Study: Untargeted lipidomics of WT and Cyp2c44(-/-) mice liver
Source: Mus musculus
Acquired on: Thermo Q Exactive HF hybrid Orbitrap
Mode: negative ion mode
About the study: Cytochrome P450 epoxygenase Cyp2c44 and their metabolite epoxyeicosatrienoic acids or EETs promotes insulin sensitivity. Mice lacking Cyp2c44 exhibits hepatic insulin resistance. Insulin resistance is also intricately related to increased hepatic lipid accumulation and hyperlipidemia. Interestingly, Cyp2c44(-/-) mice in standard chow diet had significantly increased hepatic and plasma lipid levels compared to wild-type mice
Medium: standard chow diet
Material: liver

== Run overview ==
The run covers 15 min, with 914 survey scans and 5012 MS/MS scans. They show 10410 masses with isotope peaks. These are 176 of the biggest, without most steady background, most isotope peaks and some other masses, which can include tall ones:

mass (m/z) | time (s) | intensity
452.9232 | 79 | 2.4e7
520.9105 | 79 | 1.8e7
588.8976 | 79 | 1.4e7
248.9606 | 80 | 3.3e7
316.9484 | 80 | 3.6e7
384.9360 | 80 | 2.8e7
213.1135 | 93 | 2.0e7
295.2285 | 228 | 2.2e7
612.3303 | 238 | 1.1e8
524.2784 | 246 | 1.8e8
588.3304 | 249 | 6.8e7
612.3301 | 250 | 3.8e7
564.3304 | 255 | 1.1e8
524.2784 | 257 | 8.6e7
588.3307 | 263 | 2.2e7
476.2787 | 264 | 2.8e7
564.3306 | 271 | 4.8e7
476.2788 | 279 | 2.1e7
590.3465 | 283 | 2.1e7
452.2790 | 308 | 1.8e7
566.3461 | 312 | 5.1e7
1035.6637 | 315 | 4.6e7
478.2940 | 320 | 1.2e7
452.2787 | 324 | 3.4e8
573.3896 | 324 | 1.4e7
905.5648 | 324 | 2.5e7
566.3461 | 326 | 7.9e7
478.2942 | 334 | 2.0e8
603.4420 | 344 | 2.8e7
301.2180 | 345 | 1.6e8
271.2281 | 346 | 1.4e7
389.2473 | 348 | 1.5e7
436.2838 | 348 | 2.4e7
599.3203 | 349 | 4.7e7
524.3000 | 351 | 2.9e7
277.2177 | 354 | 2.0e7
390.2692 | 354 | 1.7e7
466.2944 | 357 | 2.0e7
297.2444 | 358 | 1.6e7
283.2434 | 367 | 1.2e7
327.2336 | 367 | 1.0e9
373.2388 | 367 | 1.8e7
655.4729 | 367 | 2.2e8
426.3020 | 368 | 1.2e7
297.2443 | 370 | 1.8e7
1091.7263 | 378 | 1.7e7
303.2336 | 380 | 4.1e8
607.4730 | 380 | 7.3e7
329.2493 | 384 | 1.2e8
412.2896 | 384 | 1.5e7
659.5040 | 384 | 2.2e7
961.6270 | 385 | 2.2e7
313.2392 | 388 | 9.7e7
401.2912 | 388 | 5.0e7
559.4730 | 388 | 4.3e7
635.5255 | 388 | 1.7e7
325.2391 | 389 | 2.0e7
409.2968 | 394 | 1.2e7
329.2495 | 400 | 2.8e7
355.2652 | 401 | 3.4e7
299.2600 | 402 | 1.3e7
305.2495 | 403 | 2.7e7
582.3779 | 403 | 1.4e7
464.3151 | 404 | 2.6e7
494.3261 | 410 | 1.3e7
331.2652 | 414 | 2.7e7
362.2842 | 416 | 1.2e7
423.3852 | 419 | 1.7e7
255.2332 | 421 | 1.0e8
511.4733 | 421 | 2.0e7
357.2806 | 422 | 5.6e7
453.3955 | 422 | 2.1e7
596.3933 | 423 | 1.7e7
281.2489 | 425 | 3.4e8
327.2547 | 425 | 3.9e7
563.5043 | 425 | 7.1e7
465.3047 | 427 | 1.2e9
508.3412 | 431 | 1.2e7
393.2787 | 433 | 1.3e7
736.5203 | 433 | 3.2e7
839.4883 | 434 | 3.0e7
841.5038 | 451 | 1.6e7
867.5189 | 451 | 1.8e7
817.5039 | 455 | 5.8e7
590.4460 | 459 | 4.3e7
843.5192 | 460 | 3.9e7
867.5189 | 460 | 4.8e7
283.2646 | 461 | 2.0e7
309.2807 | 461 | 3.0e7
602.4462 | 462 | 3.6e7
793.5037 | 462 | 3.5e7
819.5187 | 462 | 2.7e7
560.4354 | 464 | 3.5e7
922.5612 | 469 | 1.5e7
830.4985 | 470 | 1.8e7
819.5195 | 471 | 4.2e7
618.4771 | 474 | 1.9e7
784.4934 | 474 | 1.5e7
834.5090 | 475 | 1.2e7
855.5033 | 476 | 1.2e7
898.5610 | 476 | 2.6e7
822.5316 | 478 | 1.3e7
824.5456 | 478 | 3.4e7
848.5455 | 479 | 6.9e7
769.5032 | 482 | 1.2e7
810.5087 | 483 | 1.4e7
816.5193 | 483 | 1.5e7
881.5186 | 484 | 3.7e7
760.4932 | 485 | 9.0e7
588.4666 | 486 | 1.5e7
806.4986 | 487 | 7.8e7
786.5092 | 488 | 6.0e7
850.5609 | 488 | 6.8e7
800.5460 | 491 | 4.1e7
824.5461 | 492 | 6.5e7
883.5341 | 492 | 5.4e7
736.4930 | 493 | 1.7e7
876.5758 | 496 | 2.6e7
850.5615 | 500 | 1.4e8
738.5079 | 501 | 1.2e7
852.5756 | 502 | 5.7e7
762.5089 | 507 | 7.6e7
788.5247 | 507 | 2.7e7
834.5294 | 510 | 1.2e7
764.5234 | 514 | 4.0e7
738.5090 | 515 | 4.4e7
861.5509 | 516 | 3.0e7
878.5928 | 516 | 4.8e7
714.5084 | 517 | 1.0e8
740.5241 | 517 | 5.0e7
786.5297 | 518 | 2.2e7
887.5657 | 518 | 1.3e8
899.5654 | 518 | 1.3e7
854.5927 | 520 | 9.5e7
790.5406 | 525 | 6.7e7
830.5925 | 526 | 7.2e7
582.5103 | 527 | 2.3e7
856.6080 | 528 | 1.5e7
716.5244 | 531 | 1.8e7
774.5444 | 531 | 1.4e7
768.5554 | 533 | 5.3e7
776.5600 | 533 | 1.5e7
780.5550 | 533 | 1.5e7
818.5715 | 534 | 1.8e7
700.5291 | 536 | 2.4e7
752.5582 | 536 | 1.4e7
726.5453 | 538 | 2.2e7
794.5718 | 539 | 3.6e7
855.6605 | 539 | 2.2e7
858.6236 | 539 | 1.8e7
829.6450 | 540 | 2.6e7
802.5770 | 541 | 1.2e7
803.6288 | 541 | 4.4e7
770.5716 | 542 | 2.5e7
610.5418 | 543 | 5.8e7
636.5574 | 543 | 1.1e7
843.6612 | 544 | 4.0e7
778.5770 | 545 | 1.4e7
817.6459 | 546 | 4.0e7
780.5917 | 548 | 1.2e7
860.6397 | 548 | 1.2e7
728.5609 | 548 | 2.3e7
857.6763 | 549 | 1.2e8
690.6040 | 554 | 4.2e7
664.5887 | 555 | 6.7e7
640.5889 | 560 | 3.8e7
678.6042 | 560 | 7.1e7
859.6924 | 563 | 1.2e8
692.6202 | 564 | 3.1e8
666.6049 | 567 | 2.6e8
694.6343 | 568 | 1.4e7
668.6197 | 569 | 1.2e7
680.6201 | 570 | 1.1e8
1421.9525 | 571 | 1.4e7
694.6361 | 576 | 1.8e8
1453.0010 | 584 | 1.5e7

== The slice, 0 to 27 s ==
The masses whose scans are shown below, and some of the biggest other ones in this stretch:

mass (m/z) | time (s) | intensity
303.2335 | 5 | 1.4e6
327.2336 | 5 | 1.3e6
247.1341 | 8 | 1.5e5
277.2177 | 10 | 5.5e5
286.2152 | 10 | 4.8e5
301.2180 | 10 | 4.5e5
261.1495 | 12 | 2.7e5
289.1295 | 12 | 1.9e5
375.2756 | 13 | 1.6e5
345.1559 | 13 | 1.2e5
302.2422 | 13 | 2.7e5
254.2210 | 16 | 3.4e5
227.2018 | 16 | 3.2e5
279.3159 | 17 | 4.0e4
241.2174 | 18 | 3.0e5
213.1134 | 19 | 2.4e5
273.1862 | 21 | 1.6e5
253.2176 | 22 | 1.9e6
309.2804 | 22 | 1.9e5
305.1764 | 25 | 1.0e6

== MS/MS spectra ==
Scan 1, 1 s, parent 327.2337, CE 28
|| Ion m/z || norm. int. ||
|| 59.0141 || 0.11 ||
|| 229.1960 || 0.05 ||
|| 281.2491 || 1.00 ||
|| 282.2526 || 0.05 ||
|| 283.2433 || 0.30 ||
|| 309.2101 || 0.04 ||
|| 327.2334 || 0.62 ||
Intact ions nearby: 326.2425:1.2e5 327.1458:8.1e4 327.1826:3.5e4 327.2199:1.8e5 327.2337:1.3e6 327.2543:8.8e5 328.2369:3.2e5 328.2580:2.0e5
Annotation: Composition C22H31O2-; not identified further.

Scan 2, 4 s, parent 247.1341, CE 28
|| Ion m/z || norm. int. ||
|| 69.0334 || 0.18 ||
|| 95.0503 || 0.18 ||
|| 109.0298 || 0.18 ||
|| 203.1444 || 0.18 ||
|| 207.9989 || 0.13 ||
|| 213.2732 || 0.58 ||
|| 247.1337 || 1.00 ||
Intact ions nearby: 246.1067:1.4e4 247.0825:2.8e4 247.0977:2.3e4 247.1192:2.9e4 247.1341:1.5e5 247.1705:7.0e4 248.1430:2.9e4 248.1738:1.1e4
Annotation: Tentative composition C15H19O3-. The spectrum may be mixed.

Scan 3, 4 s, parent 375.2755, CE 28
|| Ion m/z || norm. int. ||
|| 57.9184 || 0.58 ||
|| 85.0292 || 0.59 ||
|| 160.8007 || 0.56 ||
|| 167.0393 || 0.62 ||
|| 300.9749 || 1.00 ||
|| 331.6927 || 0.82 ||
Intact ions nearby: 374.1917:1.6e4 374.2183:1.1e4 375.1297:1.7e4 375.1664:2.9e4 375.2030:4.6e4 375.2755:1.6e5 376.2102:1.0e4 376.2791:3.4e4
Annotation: Tentative composition C20H39O6-. Much of the strong signal is not assigned to this ion.

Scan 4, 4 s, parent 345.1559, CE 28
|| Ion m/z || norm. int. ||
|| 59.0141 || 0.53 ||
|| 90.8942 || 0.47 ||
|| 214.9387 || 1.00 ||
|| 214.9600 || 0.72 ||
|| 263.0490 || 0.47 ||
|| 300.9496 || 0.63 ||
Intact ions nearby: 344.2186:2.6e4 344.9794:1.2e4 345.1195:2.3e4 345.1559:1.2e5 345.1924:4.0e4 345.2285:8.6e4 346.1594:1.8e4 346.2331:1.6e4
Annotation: Tentative composition C16H25O8-. A better scan would help confirm this. Much of the strong signal is not assigned to this ion. The spectrum may be mixed.

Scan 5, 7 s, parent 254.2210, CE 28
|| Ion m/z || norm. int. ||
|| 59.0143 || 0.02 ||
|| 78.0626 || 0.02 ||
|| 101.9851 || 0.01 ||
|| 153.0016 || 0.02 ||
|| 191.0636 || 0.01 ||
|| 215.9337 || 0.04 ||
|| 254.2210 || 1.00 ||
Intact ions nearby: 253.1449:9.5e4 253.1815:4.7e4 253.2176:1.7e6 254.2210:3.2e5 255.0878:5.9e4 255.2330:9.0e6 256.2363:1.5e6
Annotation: Tentative composition C16H29O2-. The selected precursor is its M+1 isotope peak.

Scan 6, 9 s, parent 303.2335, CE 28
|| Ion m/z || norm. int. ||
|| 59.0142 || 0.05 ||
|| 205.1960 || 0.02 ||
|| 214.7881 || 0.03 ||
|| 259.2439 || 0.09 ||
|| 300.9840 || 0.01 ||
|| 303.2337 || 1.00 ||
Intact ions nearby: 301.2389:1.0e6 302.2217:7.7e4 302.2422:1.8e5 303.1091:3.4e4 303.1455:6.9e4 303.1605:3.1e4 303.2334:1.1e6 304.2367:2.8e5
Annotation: Likely formula C20H32O2 ([M-H]-, ion C20H31O2-). Confidence 0.92. Class: Fatty Acyls.
Fragment ions:
59.0142: C2H3O2-
205.1960: C15H25- (C5H6O2 lost)
259.2439: C19H31- (CO2 lost)
303.2337: precursor

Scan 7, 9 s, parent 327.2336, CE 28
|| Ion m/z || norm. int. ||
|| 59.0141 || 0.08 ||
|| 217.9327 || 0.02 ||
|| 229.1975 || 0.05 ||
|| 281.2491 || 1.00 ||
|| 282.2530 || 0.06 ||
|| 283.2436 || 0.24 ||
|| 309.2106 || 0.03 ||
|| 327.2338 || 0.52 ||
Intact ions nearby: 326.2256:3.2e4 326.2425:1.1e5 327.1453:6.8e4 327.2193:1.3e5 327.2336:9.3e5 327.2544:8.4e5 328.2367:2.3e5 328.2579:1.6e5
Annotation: Composition C22H31O2-; not identified further. Much of the strong signal is not assigned to this ion. The spectrum may be mixed.

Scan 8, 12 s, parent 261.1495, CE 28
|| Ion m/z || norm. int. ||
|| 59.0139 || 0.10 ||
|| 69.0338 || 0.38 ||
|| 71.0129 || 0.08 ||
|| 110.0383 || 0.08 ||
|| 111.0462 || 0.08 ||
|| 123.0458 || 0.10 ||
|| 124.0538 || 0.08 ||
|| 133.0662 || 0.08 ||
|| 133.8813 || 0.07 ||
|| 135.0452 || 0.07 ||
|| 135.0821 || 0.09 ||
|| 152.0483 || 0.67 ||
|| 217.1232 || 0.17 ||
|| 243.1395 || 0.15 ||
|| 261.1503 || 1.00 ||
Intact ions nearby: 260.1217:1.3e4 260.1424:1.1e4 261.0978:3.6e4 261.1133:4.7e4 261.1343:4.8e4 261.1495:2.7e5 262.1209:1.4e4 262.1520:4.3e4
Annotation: Tentative composition C16H21O3-. Confidence 0.51.
Fragment ions:
59.0139: C2H3O2-
69.0338: C4H5O-
110.0383: C6H6O2-•
111.0462: C6H7O2-
123.0458: C7H7O2-
124.0538: C7H8O2-•
133.0662: C9H9O-
135.0452: C8H7O2-
135.0821: C9H11O-
152.0483: C8H8O3-•
217.1232: C14H17O2- (C2H4O lost)
243.1395: C16H19O2- (H2O lost)
261.1503: precursor

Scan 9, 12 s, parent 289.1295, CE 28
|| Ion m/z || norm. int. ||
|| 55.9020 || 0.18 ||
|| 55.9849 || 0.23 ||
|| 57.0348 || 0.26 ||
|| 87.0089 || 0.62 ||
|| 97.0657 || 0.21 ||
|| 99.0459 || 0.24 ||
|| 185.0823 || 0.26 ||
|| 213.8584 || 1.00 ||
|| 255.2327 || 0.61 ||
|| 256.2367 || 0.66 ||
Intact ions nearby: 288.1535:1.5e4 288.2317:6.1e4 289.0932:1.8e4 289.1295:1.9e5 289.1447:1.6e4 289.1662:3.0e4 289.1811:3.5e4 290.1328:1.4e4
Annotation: Tentative composition C13H21O7-. A better scan would help confirm this. Much of the strong signal is not assigned to this ion.

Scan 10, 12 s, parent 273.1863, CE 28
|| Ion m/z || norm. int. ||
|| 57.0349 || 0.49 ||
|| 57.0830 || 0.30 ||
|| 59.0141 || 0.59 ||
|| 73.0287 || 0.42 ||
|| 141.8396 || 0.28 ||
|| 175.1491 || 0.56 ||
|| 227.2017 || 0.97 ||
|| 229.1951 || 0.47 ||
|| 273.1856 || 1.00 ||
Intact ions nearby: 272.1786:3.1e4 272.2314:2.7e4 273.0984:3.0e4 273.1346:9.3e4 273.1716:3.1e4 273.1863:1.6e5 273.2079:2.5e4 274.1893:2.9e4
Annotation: Tentative composition C18H25O2-. A better scan would help confirm this. Confidence 0.79. The spectrum may be mixed.
Fragment ions:
57.0349: C3H5O-
59.0141: C2H3O2-
73.0287: C3H5O2-
175.1491: C13H19- (C5H6O2 lost)
273.1856: precursor

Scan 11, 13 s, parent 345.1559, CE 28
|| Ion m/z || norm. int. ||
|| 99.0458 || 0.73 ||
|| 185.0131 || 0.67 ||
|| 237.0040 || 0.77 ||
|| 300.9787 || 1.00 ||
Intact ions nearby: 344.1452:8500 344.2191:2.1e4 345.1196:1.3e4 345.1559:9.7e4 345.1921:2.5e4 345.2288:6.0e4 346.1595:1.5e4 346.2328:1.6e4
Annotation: Tentative composition C16H25O8-. Much of the strong signal is not assigned to this ion. The spectrum may be mixed.

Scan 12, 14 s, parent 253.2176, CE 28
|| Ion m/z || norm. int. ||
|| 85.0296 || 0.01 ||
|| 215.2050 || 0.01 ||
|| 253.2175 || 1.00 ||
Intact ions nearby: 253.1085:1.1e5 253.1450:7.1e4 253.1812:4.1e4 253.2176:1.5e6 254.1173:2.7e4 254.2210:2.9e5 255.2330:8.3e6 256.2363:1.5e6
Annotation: Tentative composition C16H29O2-. A better scan would help confirm this.

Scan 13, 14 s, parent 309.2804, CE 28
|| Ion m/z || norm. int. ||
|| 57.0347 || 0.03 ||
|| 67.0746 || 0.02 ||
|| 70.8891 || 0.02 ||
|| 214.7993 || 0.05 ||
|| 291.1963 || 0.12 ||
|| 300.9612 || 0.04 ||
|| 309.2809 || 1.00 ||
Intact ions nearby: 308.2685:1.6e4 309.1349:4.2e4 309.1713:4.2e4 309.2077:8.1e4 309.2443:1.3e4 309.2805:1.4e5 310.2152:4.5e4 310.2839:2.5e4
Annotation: Tentative composition C20H37O2-. The spectrum may be mixed.

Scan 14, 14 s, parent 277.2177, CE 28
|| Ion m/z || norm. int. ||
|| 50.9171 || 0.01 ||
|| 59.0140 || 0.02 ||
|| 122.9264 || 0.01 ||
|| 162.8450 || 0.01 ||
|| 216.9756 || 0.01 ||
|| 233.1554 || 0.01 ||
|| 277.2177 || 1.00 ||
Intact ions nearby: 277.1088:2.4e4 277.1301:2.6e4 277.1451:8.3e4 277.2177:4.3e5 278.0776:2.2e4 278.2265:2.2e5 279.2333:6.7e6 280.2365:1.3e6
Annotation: Likely formula C18H30O2 ([M-H]-, ion C18H29O2-).

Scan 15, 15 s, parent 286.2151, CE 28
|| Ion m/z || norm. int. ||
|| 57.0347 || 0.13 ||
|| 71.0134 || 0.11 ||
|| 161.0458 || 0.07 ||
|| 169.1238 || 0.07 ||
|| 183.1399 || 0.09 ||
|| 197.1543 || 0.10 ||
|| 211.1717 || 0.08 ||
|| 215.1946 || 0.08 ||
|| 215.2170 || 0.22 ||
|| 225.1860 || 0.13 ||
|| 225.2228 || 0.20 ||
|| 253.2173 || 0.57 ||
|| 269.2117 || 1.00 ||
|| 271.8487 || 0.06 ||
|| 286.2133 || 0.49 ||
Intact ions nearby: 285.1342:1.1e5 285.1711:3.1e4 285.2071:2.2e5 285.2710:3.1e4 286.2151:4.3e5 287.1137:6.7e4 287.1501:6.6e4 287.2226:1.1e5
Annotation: Probably not a sample metabolite as such: magnesium adduct ion, MgC18H30O-. Confidence 0.59.

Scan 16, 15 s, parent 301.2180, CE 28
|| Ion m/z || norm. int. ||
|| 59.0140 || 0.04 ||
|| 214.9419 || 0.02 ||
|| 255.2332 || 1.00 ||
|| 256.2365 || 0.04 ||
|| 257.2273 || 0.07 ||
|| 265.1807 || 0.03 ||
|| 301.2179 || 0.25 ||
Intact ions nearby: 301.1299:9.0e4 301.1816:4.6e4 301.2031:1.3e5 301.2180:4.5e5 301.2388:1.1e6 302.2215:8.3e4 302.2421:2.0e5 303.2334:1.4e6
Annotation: Composition C20H29O2-; not identified further. Much of the strong signal is not assigned to this ion. The spectrum may be mixed.

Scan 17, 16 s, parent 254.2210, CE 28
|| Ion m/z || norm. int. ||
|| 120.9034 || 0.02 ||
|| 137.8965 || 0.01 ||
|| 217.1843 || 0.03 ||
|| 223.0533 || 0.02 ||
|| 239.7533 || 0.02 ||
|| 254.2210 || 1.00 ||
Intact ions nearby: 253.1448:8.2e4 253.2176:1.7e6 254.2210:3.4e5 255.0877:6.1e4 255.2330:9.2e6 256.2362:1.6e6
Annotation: Tentative composition C16H29O2-. The selected precursor is its M+1 isotope peak.

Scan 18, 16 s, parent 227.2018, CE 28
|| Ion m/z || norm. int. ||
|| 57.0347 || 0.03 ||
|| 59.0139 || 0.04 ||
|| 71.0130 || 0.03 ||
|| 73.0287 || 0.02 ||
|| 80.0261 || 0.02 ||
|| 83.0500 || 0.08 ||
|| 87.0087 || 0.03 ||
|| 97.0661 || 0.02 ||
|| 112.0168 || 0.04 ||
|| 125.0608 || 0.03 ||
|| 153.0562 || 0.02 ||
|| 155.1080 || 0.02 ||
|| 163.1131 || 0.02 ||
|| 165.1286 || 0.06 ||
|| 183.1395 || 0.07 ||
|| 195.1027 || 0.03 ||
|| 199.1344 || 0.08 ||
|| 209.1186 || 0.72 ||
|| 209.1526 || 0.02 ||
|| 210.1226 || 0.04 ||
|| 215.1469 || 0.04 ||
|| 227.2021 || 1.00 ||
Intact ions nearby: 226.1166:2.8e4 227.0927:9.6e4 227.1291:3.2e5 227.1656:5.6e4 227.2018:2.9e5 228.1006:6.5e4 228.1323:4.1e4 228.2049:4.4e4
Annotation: Likely formula C14H28O2 ([M-H]-, ion C14H27O2-). The spectrum may be mixed.

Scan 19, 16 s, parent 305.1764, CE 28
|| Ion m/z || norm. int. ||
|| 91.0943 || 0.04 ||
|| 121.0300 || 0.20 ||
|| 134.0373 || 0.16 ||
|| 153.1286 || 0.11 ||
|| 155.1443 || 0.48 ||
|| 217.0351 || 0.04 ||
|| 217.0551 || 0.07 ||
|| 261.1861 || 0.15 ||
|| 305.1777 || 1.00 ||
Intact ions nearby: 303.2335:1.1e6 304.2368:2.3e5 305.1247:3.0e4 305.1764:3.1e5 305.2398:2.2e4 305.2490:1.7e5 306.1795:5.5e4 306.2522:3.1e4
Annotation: Likely Decyl hydrogen phthalate, CCCCCCCCCCOC(=O)c1ccccc1C(=O)O or a close isomer (C18H26O4, [M-H]-). Confidence 0.82. Class: Benzene and substituted derivatives.
Fragment ions:
121.0300: C7H5O2-
134.0373: C8H6O2-•
153.1286: C10H17O-
155.1443: C10H19O-
261.1861: C17H25O2- (CO2 lost)
305.1777: precursor
Possible structures for C18H26O4 [M-H]- (probability):
Monoisodecyl phthalate, CC(C)CCCCCCCOC(=O)c1ccccc1C(=O)O: 7%
Decyl hydrogen phthalate, CCCCCCCCCCOC(=O)c1ccccc1C(=O)O: 7%
other: 86%

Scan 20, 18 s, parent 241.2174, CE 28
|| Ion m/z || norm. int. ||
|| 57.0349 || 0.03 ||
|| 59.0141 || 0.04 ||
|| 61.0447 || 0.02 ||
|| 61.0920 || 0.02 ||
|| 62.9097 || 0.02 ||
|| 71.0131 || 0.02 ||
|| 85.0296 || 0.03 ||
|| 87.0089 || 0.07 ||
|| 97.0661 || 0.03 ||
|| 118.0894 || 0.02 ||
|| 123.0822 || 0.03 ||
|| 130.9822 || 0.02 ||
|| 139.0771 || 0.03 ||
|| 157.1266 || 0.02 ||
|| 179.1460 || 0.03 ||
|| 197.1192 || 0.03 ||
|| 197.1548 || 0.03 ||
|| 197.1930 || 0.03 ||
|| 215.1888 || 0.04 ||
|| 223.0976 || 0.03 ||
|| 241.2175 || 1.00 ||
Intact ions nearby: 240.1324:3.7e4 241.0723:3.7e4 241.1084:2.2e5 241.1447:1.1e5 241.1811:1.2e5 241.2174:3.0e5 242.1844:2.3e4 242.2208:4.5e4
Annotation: Composition C15H29O2-; not identified further. The spectrum may be mixed.

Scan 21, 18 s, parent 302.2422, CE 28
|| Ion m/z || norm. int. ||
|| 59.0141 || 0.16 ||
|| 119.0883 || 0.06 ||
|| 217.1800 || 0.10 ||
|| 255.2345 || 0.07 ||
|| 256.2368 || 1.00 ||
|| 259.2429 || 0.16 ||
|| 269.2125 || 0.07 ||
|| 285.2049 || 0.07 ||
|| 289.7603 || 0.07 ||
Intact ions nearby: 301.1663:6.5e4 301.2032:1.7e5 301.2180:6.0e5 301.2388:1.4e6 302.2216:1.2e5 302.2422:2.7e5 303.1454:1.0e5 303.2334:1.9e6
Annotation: Composition C17H33O4-; not identified further. The selected precursor is its M+1 isotope peak.

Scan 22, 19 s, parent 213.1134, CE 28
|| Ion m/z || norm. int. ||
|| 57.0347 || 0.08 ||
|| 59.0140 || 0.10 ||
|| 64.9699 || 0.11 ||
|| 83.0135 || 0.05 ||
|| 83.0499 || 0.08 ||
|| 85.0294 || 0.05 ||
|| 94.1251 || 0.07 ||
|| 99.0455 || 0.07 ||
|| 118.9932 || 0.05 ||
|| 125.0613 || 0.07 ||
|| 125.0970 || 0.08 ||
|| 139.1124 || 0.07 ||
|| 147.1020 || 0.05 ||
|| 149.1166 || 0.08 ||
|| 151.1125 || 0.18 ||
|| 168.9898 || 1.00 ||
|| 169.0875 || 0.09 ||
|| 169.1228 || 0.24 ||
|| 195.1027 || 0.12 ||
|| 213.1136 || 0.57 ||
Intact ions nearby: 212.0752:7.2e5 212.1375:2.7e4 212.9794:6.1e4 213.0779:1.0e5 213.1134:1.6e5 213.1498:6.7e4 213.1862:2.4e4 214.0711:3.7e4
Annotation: Composition C11H17O4-; not identified further. The spectrum may be mixed.

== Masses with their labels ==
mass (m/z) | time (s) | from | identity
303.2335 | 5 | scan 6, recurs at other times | probably C20H32O2 [M-H]- (perhaps background, or a peak's tail)
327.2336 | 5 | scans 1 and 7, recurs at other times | probably C22H31O2- (perhaps background, or a peak's tail)
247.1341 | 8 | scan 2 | tentatively C15H19O3- (the spectrum may be mixed)
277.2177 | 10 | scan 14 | probably C18H30O2 [M-H]-
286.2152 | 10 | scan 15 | probably a magnesium adduct ion
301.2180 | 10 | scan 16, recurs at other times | probably C20H29O2- (the spectrum may be mixed) (perhaps background, or a peak's tail)
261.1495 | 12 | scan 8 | tentatively C16H21O3-
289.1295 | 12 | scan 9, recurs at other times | tentatively C13H21O7- (the spectrum may be mixed) (perhaps background, or a peak's tail)
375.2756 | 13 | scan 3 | tentatively C20H39O6- (the spectrum may be mixed)
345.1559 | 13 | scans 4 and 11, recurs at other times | tentatively C16H25O8- (the spectrum may be mixed) (perhaps background, or a peak's tail)
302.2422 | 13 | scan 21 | perhaps an isotope peak of C17H33O4-
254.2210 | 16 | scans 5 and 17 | perhaps an isotope peak of C16H29O2-
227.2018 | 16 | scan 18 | probably C14H28O2 [M-H]- (the spectrum may be mixed)
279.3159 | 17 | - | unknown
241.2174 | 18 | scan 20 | probably C15H29O2- (the spectrum may be mixed)
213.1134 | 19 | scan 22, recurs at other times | probably C11H17O4- (the spectrum may be mixed) (perhaps background, or a peak's tail)
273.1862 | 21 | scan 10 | tentatively C18H25O2- (the spectrum may be mixed)
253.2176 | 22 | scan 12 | tentatively C16H29O2-
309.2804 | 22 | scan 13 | tentatively C20H37O2- (the spectrum may be mixed)
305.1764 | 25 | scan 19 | likely Decyl hydrogen phthalate or an isomer, C18H26O4 [M-H]-, usually a lab contaminant